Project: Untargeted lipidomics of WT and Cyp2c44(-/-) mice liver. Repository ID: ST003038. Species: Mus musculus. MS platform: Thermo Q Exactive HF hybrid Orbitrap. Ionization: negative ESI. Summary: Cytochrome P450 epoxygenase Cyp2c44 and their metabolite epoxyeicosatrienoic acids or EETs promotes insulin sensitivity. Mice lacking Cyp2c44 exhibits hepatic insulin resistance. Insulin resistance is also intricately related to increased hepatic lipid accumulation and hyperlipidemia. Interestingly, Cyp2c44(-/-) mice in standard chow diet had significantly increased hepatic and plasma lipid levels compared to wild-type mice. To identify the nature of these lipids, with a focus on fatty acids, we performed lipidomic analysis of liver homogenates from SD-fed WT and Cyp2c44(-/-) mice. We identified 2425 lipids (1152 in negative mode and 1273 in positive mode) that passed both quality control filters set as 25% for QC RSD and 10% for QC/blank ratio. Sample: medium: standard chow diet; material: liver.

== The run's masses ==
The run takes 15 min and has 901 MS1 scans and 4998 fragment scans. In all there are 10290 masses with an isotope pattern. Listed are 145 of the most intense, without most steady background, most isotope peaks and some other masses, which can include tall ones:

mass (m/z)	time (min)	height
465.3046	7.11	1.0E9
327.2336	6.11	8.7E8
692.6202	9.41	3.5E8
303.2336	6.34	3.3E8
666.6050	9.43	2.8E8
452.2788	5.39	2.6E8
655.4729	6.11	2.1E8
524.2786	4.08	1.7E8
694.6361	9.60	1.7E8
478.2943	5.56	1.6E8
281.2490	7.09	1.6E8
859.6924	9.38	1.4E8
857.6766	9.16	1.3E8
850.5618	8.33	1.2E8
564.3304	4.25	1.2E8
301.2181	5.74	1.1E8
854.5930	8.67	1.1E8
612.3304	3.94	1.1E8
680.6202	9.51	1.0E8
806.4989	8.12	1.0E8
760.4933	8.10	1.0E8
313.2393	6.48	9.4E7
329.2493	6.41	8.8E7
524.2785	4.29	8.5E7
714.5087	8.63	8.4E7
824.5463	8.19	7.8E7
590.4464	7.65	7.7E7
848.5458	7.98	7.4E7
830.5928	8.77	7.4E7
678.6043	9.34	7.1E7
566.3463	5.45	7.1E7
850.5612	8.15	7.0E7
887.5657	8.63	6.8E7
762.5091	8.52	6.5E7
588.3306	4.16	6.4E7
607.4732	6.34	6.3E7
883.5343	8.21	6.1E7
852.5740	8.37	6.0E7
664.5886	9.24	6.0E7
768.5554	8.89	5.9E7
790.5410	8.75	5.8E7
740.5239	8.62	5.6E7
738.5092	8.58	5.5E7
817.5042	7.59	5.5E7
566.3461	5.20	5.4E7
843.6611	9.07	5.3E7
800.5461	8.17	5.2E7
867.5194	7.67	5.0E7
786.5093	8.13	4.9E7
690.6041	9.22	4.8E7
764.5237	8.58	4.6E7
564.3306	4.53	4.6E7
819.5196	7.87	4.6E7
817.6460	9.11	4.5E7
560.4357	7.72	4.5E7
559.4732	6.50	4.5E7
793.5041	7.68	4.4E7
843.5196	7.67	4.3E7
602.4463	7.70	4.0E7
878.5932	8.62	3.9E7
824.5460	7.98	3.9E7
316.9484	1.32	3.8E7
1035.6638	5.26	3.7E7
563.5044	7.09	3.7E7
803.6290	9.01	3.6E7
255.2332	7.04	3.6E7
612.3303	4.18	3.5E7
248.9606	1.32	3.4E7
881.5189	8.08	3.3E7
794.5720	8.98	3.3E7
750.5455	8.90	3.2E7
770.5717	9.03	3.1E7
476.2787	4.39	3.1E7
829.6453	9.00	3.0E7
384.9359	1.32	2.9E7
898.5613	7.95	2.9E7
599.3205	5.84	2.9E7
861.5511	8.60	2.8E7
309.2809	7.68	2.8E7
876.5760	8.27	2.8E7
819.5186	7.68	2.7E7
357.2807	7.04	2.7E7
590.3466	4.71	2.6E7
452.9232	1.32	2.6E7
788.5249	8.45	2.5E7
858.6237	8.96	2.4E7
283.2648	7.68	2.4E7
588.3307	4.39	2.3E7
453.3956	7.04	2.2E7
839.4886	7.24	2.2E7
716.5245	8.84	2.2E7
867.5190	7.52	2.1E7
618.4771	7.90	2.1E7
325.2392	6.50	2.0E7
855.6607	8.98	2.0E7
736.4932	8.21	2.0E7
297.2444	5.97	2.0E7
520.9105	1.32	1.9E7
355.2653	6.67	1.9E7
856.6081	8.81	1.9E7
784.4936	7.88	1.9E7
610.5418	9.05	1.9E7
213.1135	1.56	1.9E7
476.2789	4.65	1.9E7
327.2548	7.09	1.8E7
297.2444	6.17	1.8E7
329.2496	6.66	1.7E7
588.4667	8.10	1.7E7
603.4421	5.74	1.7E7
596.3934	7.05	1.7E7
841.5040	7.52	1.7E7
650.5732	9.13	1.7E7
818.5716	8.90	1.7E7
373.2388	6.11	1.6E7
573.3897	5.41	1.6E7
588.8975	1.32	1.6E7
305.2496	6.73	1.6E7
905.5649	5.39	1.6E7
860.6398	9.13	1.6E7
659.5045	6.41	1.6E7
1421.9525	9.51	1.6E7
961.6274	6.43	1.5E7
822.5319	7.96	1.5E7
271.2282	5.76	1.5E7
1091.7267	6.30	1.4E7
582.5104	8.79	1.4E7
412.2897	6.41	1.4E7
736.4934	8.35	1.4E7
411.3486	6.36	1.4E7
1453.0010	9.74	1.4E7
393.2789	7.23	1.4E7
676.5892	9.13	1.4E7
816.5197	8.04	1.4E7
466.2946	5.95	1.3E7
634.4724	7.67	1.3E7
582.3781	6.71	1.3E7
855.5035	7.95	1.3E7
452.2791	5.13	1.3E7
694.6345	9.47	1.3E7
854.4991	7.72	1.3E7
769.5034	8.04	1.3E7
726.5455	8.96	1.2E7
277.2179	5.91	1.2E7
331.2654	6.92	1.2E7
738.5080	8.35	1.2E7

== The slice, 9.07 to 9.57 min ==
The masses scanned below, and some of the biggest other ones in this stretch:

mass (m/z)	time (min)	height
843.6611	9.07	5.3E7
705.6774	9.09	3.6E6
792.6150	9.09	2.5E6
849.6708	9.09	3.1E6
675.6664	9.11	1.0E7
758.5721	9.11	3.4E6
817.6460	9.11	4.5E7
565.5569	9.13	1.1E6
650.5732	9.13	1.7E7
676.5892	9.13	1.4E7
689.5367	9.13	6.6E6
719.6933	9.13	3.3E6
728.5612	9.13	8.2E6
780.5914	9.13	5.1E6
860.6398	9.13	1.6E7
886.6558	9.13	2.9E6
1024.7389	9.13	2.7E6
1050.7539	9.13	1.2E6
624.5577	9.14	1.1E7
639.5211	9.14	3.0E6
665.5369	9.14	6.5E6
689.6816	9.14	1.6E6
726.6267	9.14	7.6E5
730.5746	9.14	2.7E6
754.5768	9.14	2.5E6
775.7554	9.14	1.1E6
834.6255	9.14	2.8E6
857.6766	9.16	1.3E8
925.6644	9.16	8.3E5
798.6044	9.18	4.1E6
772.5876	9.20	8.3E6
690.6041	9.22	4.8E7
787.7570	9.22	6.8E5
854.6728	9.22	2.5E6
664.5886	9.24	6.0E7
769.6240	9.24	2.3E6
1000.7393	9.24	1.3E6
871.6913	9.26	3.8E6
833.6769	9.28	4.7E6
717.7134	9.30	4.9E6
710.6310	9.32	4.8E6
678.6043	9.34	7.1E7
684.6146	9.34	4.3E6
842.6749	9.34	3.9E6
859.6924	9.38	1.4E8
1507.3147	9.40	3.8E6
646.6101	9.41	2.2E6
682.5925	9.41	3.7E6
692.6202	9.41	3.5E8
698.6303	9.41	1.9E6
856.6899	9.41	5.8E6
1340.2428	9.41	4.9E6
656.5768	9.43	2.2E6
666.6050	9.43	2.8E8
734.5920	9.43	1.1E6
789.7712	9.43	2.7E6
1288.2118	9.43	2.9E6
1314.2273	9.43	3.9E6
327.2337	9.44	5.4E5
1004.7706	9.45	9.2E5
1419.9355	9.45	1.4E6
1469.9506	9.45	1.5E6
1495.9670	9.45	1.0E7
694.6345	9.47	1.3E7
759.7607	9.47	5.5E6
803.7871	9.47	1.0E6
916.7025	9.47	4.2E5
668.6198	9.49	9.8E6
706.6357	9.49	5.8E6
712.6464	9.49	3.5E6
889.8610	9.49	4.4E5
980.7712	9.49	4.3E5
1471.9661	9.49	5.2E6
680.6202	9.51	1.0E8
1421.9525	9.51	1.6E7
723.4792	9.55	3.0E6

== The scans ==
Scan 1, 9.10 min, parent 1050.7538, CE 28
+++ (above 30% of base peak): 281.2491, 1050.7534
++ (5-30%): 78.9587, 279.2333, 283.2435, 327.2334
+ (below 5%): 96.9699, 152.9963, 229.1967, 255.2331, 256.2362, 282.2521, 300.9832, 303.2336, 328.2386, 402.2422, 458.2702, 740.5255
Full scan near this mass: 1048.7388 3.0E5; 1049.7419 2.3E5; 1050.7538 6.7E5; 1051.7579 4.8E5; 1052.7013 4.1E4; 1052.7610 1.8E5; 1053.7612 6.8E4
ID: Best ion formula, uncertain: C63H105NO9P-. Confidence 0.51.
Peaks:
- 1050.7534 C63H105NO9P- precursor
- 402.2422 C20H37NO5P-
- 327.2334 C22H31O2-
- 303.2336 C20H31O2-
- 283.2435 C21H31-
- 281.2491 C18H33O2-
- 279.2333 C18H31O2-
- 255.2331 C16H31O2-
- 229.1967 C17H25-
- 152.9963 C3H6O5P-
- 78.9587 O3P-

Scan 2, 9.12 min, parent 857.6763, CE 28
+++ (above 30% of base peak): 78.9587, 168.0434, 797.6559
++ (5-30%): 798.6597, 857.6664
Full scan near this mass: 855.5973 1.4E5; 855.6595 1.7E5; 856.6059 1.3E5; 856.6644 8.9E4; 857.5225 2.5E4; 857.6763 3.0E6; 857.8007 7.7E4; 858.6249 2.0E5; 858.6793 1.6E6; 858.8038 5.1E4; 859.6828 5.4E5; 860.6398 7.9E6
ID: Level 3: SM 42:2;O2 | C47H93N2O6P | [M+HCOO]-. Sum composition; the individual chains are not resolved.
Peaks:
- 857.6664 C48H94N2O8P- precursor
- 797.6559 C46H90N2O6P- loss of C2H4O2
- 168.0434 C4H11NO4P-
- 78.9587 O3P-

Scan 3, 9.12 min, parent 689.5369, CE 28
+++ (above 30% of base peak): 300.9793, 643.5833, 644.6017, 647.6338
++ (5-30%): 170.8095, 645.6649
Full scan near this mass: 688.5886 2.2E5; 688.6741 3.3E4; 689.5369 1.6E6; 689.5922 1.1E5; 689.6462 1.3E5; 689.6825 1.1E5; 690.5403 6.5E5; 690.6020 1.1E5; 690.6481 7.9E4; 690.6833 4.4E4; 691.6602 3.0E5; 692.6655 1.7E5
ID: Reads as inorganic or metal-containing ion. Confidence 0.80.

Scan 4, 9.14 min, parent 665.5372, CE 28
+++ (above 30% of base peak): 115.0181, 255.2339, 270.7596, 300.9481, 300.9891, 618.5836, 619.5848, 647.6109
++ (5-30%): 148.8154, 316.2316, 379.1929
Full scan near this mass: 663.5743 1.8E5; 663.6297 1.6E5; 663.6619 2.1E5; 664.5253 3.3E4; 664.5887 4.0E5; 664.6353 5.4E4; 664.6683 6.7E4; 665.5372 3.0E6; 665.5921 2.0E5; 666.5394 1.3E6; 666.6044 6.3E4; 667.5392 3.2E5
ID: Best ion formula, uncertain: C40H73O7-. Some main peaks are unassigned, so the spectrum may be mixed.

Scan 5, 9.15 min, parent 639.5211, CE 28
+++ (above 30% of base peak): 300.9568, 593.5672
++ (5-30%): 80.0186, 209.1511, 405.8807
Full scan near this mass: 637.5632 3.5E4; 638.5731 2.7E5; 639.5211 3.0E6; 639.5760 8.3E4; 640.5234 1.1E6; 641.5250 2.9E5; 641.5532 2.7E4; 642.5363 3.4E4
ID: Reads as inorganic or metal-containing ion. A better scan would help confirm this. Confidence 0.78.

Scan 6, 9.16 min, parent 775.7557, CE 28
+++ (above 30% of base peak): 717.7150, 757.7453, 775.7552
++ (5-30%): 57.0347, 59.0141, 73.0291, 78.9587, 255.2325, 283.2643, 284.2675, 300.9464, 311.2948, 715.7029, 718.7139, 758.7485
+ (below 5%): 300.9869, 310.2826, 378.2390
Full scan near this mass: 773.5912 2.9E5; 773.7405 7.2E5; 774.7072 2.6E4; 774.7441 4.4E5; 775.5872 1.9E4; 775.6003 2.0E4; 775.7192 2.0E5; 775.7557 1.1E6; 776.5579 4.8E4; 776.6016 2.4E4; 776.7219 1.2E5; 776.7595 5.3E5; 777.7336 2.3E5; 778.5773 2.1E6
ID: Best ion formula, uncertain: C51H99O4-. Confidence 0.51.
Peaks:
- 775.7552 C51H99O4- precursor
- 757.7453 C51H97O3- loss of H2O
- 717.7150 C48H93O3- loss of C3H6O
- 283.2643 C18H35O2-
- 255.2325 C16H31O2-
- 73.0291 C3H5O2-
- 59.0141 C2H3O2-
- 57.0347 C3H5O-

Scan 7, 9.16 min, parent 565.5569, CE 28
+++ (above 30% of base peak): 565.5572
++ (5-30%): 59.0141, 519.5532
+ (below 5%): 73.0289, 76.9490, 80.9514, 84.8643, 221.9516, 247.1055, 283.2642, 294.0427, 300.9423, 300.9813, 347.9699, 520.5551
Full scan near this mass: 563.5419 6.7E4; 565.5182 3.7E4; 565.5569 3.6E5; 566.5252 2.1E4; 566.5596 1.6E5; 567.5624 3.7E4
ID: Formula candidates: C37H73O3- 0.87. Under C37H73O3-: assigned ions: 519.5532 C36H71O-, 283.2642 C18H35O2-, 73.0289 C3H5O2-, 59.0141 C2H3O2-.

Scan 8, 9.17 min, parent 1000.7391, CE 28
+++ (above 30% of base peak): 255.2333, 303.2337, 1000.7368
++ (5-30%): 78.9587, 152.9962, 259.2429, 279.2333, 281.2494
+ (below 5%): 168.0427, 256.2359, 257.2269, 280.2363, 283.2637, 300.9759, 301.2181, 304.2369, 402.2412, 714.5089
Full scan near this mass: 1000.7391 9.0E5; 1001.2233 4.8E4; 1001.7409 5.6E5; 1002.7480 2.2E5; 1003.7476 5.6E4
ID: Likely formula C59H104NO9P ([M-H]-, ion C59H103NO9P-). Confidence 0.97. Class: Glycerophospholipids.
Peaks:
- 1000.7368 C59H103NO9P- precursor
- 714.5089 C39H73NO8P-
- 402.2412 C20H37NO5P-
- 303.2337 C20H31O2-
- 301.2181 C20H29O2-
- 300.9759 C10H6O9P-
- 283.2637 C18H35O2-
- 281.2494 C18H33O2-
- 279.2333 C18H31O2-
- 259.2429 C19H31-
- 255.2333 C16H31O2-
- 152.9962 C3H6O5P-
- 78.9587 O3P-
Possible structures for C59H104NO9P [M-H]- (probability):
- CCC=CCC=CCC=CCC=CCCCCCCC(=O)OC(COC(=O)CCCCCCCCCCCCCCC)COP(=O)(O)OCCNC(=O)CCCCCCCC=CCC=CCCCCC, p=28%
- CCC=CCC=CCC=CCC=CCCCCCCC(=O)OCC(COP(=O)(O)OCCNC(=O)CCCCCCCC=CCC=CCCCCC)OC(=O)CCCCCCCCCCCCCCC, p=9%
- CCCCCC=CCC=CCC=CCC=CCCCC(=O)NCCOP(=O)(O)OCC(COC(=O)CCCCCCCCCCCCCCC)OC(=O)CCCCCCCC=CCC=CCCCCC, p=5%
- other, p=58%

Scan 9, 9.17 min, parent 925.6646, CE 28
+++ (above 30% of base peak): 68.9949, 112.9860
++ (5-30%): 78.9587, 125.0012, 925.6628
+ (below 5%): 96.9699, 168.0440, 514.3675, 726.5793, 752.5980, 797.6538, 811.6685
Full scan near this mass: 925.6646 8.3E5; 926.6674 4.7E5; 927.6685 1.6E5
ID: Appears at about the same time as scan 2, and the two masses fit one molecule, C47H93N2O6P, as [M+HCOO]- there and [M+HCOO+HCOONa]- here. The ion is then C49H95N2NaO10P-.
Peaks:
- 925.6628 C49H95N2NaO10P- precursor
- 514.3675 C28H53NO5P-
- 112.9860 C2H2NaO4-
- 78.9587 O3P-

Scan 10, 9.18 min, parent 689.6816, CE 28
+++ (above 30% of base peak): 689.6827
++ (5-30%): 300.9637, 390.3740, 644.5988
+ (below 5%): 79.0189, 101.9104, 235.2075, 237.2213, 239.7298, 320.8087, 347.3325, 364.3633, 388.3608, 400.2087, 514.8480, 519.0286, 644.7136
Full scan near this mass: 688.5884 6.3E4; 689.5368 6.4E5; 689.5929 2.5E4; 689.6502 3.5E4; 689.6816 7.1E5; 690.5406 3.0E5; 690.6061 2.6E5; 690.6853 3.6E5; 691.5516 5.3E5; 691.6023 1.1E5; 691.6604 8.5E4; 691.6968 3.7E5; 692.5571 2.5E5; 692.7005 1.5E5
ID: Reads as inorganic or metal-containing ion. A better scan would help confirm this. Confidence 0.78.

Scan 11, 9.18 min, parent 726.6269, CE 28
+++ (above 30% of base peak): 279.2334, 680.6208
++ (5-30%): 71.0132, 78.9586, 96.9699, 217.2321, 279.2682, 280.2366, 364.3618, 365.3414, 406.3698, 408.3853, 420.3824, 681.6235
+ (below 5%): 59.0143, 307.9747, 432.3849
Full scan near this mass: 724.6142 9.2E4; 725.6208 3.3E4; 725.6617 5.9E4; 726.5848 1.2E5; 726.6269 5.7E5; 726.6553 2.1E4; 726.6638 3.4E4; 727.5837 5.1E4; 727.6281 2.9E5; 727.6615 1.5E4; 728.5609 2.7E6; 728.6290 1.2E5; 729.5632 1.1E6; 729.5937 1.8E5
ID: Best ion formula, uncertain: C43H84NO7-. Confidence 0.85. Class: Sphingolipids.
Peaks:
- 680.6208 C42H82NO5- loss of CH2O2
- 408.3853 C26H50NO2-
- 406.3698 C26H48NO2-
- 279.2334 C18H31O2-
- 71.0132 C3H3O2-

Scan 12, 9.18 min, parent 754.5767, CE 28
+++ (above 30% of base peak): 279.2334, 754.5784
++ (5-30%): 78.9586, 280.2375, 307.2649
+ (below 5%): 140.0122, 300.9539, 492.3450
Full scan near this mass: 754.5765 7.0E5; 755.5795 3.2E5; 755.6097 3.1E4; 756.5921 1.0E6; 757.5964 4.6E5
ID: Likely the lipid PE O-38:3 (C43H82NO7P, [M-H]-). Confidence 0.87.
Peaks:
- 754.5784 C43H81NO7P- precursor
- 492.3450 C25H51NO6P-
- 307.2649 C20H35O2-
- 279.2334 C18H31O2-
- 140.0122 C2H7NO4P-
- 78.9586 O3P-

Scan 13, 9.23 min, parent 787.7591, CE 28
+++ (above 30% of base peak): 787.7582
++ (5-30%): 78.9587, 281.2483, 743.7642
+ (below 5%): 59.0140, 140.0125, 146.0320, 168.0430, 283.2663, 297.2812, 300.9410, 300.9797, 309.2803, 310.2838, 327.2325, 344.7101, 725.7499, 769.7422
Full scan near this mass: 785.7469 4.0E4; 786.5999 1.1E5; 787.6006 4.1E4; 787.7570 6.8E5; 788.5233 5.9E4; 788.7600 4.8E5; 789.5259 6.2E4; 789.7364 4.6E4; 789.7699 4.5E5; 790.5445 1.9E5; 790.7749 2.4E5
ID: Small ions: 59.0140 C2H3O2-.

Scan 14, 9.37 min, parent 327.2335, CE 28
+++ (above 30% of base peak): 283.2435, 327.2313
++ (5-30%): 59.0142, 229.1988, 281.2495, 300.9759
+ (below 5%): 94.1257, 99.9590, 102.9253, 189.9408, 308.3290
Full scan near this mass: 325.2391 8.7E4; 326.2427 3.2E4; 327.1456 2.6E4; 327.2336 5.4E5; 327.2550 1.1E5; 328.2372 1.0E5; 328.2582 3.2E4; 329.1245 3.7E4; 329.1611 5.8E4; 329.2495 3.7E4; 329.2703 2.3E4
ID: Mass differences fit CO2 to 283.2435. Small ions: 59.0142 C2H3O2-.

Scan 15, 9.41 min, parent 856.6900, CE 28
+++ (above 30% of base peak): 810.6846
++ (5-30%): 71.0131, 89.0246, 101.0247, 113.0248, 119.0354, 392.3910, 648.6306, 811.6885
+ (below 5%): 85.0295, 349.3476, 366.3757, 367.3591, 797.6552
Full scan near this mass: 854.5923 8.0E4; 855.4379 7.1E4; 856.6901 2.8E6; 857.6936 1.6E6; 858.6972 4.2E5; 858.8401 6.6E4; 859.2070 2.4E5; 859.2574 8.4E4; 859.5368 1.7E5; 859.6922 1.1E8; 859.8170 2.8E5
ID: The ion is C49H94NO10-. Confidence 0.99.
Peaks:
- 810.6846 C48H92NO8- loss of CH2O2
- 648.6306 C42H82NO3-
- 392.3910 C26H50NO-
- 367.3591 C24H47O2-
- 119.0354 C4H7O4-
- 113.0248 C5H5O3-
- 101.0247 C4H5O3-
- 89.0246 C3H5O3-
- 85.0295 C4H5O2-
- 71.0131 C3H3O2-

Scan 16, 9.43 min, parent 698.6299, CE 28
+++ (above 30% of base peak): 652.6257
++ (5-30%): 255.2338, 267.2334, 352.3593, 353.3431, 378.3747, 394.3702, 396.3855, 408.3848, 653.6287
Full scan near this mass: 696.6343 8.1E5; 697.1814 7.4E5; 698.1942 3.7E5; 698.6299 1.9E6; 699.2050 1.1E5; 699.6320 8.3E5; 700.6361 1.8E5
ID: The ion is C42H84NO6-. Confidence 1.00. Class: Sphingolipids.
Peaks:
- 652.6257 C41H82NO4- loss of CH2O2
- 408.3848 C26H50NO2-
- 396.3855 C25H50NO2-
- 394.3702 C25H48NO2-
- 378.3747 C25H48NO-
- 353.3431 C23H45O2-
- 352.3593 C23H46NO-
- 267.2334 C17H31O2-
- 255.2338 C16H31O2-

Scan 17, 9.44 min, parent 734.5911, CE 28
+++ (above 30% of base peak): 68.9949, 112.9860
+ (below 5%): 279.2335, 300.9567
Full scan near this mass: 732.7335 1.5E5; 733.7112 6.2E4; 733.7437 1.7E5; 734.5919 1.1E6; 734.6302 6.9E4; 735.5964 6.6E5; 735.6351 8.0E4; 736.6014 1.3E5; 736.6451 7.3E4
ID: A weak lead: Cer 40:1;O2, C40H79NO3, [M+CF3COO]-. Another ion of the same compound would help confirm this. Confidence 0.50.
Peaks:
- 279.2335 C18H31O2-
- 112.9860 C2F3O2-
- 68.9949 CF3-

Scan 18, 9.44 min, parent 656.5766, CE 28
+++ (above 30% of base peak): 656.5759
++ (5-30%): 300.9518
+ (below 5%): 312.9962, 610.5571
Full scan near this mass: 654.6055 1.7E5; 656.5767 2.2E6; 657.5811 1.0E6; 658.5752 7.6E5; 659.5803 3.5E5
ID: Comes out with scan 17, and together they fit one molecule, C40H79NO3, as [M+CF3COO]- there and [M+Cl]- here. The ion is then C40H79ClNO3-.

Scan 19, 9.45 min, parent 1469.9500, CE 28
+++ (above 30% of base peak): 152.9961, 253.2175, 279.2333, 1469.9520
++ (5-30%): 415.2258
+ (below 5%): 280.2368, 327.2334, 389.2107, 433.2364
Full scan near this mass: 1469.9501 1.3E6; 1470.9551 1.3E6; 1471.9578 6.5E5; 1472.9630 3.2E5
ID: A weak lead: CL 74:11, C83H140O17P2, [M-H]-. Confidence 0.57.
Peaks:
- 1469.9520 C83H139O17P2- precursor
- 433.2364 C21H38O7P-
- 415.2258 C21H36O6P-
- 327.2334 C22H31O2-
- 279.2333 C18H31O2-
- 253.2175 C16H29O2-
- 152.9961 C3H6O5P-

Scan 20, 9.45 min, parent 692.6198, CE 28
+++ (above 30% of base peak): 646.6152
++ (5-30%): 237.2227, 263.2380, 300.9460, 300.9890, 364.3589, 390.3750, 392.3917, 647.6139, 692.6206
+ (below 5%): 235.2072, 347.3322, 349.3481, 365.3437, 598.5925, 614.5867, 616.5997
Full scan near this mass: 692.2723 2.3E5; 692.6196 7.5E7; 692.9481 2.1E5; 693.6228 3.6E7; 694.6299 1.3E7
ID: The ion is C43H82NO5-. Confidence 1.00. Class: Sphingolipids.
Peaks:
- 692.6206 C43H82NO5- precursor
- 646.6152 C42H80NO3- loss of CH2O2
- 392.3917 C26H50NO-
- 390.3750 C26H48NO-
- 365.3437 C24H45O2-
- 364.3589 C24H46NO-
- 263.2380 C18H31O-
- 237.2227 C16H29O-

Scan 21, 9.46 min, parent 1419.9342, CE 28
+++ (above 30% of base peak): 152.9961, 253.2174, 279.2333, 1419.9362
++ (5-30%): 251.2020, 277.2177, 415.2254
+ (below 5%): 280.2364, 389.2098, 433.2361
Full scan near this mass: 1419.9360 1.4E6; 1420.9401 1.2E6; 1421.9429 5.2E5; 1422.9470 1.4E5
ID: Likely formula C79H138O17P2 ([M-H]-, ion C79H137O17P2-). Confidence 0.90. Class: Glycerophospholipids.
Peaks:
- 1419.9362 C79H137O17P2- precursor
- 433.2361 C21H38O7P-
- 415.2254 C21H36O6P-
- 279.2333 C18H31O2-
- 277.2177 C18H29O2-
- 253.2174 C16H29O2-
- 251.2020 C16H27O2-
- 152.9961 C3H6O5P-

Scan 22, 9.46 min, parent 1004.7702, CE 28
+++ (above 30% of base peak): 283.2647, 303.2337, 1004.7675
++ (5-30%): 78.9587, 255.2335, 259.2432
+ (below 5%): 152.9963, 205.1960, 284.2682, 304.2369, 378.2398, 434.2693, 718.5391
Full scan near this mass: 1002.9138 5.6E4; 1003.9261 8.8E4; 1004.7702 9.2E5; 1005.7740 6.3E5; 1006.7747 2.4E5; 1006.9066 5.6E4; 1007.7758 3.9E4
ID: Likely formula C59H108NO9P ([M-H]-, ion C59H107NO9P-). Confidence 0.98. Class: Glycerophospholipids.
Peaks:
- 1004.7675 C59H107NO9P- precursor
- 303.2337 C20H31O2-
- 283.2647 C18H35O2-
- 259.2432 C19H31-
- 255.2335 C16H31O2-
- 152.9963 C3H6O5P-
- 78.9587 O3P-

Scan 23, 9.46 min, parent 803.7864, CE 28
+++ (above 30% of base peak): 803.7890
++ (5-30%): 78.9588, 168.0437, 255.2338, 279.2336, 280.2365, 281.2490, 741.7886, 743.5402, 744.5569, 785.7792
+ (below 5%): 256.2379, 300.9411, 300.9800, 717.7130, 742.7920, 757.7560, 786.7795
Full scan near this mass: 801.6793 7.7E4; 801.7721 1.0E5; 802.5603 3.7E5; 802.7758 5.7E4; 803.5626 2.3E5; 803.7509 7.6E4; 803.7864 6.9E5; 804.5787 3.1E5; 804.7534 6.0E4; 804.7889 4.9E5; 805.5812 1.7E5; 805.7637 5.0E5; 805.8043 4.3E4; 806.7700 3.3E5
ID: Likely formula C53H104O4 ([M-H]-, ion C53H103O4-). Confidence 0.73.
Peaks:
- 803.7890 C53H103O4- precursor
- 785.7792 C53H101O3- loss of H2O
- 741.7886 C52H101O- loss of CH2O3
- 717.7130 C48H93O3- loss of C5H10O
- 281.2490 C18H33O2-
- 279.2336 C18H31O2-
- 255.2338 C16H31O2-
Possible structures for C53H104O4 [M-H]- (probability):
- tripentacontanedioic acid, O=C(O)CCCCCCCCCCCCCCCCCCCCCCCCCCCCCCCCCCCCCCCCCCCCCCCCCCCC(=O)O, p=26%
- 2,2-bis(20-methylhenicosyl)nonanedioic acid, CC(C)CCCCCCCCCCCCCCCCCCCC(CCCCCCCCCCCCCCCCCCCC(C)C)(CCCCCCC(=O)O)C(=O)O, p=14%
- other, p=60%

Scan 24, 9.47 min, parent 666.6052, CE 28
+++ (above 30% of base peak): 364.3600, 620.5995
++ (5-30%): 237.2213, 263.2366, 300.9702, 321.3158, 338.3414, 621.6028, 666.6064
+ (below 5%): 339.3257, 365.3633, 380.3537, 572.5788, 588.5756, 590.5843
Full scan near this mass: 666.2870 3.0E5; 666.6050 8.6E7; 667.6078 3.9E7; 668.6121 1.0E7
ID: Elutes with scan 17, and the two masses fit one molecule, C40H79NO3, as [M+CF3COO]- there and [M+HCOO]- here. The ion is then C41H80NO5-.
Peaks:
- 666.6064 C41H80NO5- precursor
- 620.5995 C40H78NO3- loss of CH2O2
- 380.3537 C24H46NO2-
- 364.3600 C24H46NO-
- 321.3158 C22H41O-

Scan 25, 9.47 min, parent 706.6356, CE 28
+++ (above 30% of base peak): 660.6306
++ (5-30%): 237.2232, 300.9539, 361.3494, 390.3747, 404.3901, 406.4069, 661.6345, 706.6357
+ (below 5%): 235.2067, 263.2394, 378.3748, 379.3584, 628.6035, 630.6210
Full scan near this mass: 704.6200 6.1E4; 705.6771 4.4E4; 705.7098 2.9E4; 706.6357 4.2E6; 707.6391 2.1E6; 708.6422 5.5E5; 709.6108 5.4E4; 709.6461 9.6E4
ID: The ion is C44H84NO5-. Confidence 1.00. Class: Sphingolipids.
Peaks:
- 706.6357 C44H84NO5- precursor
- 660.6306 C43H82NO3- loss of CH2O2
- 406.4069 C27H52NO-
- 404.3901 C27H50NO-
- 390.3747 C26H48NO-
- 378.3748 C25H48NO-
- 361.3494 C25H45O-
- 263.2394 C18H31O-
- 237.2232 C16H29O-
- 235.2067 C16H27O-

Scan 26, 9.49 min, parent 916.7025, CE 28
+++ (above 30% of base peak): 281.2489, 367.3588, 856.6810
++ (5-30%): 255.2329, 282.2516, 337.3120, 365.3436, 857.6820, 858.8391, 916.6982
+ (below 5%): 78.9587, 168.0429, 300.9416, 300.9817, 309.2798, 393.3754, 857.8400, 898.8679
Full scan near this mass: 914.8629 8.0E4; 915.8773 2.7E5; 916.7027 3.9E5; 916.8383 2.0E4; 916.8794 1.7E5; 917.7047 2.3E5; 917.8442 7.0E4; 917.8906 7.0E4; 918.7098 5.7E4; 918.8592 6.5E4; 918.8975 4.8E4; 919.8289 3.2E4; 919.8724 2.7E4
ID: Fragments are those of a phosphatidylcholine. Mass fits PC 18:1_24:0, C50H98NO8P, as [M+HCOO]-.
Peaks:
- 916.6982 C51H99NO10P- precursor
- 856.6810 C49H95NO8P- loss of C2H4O2
- 367.3588 C24H47O2-
- 365.3436 C24H45O2-
- 337.3120 C22H41O2-
- 309.2798 C20H37O2-
- 281.2489 C18H33O2-
- 255.2329 C16H31O2-
- 168.0429 C4H11NO4P-

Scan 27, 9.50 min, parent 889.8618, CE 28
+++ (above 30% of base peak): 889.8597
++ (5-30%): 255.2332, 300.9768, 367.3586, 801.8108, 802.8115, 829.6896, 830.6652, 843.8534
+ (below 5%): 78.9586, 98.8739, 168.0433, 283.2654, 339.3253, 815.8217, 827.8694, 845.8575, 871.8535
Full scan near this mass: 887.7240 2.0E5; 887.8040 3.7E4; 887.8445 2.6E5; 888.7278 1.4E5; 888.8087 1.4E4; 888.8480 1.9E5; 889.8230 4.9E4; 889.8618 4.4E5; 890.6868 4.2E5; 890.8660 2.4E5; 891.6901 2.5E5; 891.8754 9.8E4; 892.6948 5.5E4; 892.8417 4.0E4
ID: Best ion formula, uncertain: C58H113O5-. Confidence 0.83.
Peaks:
- 889.8597 C58H113O5- precursor
- 871.8535 C58H111O4- loss of H2O
- 843.8534 C57H111O3- loss of CH2O2
- 815.8217 C55H107O3- loss of C3H6O2
- 801.8108 C54H105O3- loss of C4H8O2
- 367.3586 C24H47O2-
- 283.2654 C18H35O2-
- 255.2332 C16H31O2-

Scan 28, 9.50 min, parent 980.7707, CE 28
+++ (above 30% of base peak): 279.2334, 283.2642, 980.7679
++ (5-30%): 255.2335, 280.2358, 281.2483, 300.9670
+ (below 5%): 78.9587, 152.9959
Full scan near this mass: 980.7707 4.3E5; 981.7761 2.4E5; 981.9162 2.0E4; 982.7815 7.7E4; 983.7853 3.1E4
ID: Likely formula C57H108NO9P ([M-H]-, ion C57H107NO9P-). Confidence 0.82. Class: Glycerophospholipids.
Peaks:
- 980.7679 C57H107NO9P- precursor
- 283.2642 C18H35O2-
- 281.2483 C18H33O2-
- 279.2334 C18H31O2-
- 255.2335 C16H31O2-
- 78.9587 O3P-
Possible structures for C57H108NO9P [M-H]- (probability):
- CCCCCC=CCC=CCCCCCCCC(=O)OCC(COP(=O)(O)OCCNC(=O)CCCCCCCCCCCCCCC)OC(=O)CCCCCCCCCCCCCCCCC, p=15%
- other, p=85%

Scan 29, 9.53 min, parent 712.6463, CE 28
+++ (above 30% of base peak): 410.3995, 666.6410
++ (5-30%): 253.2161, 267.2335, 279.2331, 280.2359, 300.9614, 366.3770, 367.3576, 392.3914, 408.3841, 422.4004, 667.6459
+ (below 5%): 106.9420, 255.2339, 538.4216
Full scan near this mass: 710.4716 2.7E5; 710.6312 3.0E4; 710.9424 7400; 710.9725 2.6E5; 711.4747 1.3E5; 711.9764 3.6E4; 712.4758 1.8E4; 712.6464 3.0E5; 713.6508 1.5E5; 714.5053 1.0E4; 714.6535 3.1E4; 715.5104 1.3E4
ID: The ion is C43H86NO6-. Confidence 1.00. Class: Sphingolipids.
Peaks:
- 666.6410 C42H84NO4- loss of CH2O2
- 422.4004 C27H52NO2-
- 410.3995 C26H52NO2-
- 408.3841 C26H50NO2-
- 392.3914 C26H50NO-
- 367.3576 C24H47O2-
- 279.2331 C18H31O2-
- 267.2335 C17H31O2-
- 255.2339 C16H31O2-

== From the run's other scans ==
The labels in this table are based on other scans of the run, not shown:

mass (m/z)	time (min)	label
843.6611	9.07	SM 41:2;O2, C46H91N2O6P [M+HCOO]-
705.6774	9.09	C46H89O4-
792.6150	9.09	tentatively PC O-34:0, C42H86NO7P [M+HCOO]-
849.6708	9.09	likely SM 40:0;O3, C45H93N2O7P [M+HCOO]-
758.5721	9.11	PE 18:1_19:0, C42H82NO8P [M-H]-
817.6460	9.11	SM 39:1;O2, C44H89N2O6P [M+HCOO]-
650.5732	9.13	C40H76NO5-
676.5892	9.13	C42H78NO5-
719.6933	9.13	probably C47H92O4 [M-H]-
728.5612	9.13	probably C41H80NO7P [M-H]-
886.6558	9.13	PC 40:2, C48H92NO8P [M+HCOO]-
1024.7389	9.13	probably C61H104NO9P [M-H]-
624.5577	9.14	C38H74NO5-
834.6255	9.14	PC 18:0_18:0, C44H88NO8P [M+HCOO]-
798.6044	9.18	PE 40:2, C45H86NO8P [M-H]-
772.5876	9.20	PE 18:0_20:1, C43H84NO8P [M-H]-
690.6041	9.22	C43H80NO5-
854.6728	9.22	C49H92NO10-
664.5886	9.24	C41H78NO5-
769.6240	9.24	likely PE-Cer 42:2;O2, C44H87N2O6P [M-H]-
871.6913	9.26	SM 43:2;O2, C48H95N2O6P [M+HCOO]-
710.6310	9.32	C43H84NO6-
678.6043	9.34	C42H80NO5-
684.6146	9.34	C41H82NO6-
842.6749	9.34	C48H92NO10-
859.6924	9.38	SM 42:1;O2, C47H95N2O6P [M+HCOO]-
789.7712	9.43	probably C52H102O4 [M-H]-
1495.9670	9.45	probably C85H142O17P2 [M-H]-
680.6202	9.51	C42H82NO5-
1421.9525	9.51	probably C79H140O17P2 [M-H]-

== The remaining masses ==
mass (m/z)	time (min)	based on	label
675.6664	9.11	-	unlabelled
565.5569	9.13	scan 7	unlabelled
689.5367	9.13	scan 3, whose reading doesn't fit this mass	unlabelled
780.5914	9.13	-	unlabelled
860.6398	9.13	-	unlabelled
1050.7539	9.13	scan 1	tentatively C63H105NO9P-
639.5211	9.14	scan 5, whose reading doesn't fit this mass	unlabelled
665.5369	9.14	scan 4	tentatively C40H73O7- (the spectrum may be mixed)
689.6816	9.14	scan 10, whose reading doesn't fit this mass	unlabelled
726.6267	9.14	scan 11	tentatively C43H84NO7-
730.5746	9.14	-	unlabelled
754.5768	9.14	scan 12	likely PE O-38:3, C43H82NO7P [M-H]-
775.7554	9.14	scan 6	tentatively C51H99O4-
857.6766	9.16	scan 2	SM 42:2;O2, C47H93N2O6P [M+HCOO]-
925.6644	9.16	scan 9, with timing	probably [M+HCOO+HCOONa]- of the molecule that gives 857.6766 (SM 42:2;O2)
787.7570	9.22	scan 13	unlabelled
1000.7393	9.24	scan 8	probably C59H104NO9P [M-H]-
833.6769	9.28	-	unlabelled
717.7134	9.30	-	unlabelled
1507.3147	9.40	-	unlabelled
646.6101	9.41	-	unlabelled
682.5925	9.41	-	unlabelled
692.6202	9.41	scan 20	C43H82NO5-
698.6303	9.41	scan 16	C42H84NO6-
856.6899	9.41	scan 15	C49H94NO10-
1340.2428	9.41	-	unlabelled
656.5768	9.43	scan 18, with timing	probably [M+Cl]- of the molecule that gives 734.5920 (tentatively Cer 40:1;O2)
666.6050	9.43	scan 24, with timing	probably [M+HCOO]- of the molecule that gives 734.5920 (tentatively Cer 40:1;O2)
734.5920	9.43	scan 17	tentatively Cer 40:1;O2, C40H79NO3 [M+CF3COO]-
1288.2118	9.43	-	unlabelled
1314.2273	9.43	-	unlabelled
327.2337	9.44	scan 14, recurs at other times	unlabelled (perhaps background, or a peak's tail)
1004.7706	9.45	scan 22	probably C59H108NO9P [M-H]-
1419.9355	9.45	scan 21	probably C79H138O17P2 [M-H]-
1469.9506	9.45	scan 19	tentatively CL 74:11, C83H140O17P2 [M-H]-
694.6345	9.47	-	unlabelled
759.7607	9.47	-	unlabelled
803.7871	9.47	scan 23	probably C53H104O4 [M-H]-
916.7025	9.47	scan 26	PC 18:1_24:0, C50H98NO8P [M+HCOO]-
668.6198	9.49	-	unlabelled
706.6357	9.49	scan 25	C44H84NO5-
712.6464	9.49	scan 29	C43H86NO6-
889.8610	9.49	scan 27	tentatively C58H113O5-
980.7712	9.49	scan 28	probably C57H108NO9P [M-H]-
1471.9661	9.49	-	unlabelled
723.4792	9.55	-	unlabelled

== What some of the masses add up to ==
- At 9.16 min, 2 masses probably come from one molecule, SM 42:2;O2 (C47H93N2O6P): 857.6766 [M+HCOO]- and 925.6644 [M+HCOO+HCOONa]-.
- At 9.43 min, 3 masses probably come from one molecule, tentatively Cer 40:1;O2 (C40H79NO3): 734.5920 [M+CF3COO]-, 666.6050 [M+HCOO]- and 656.5768 [M+Cl]-.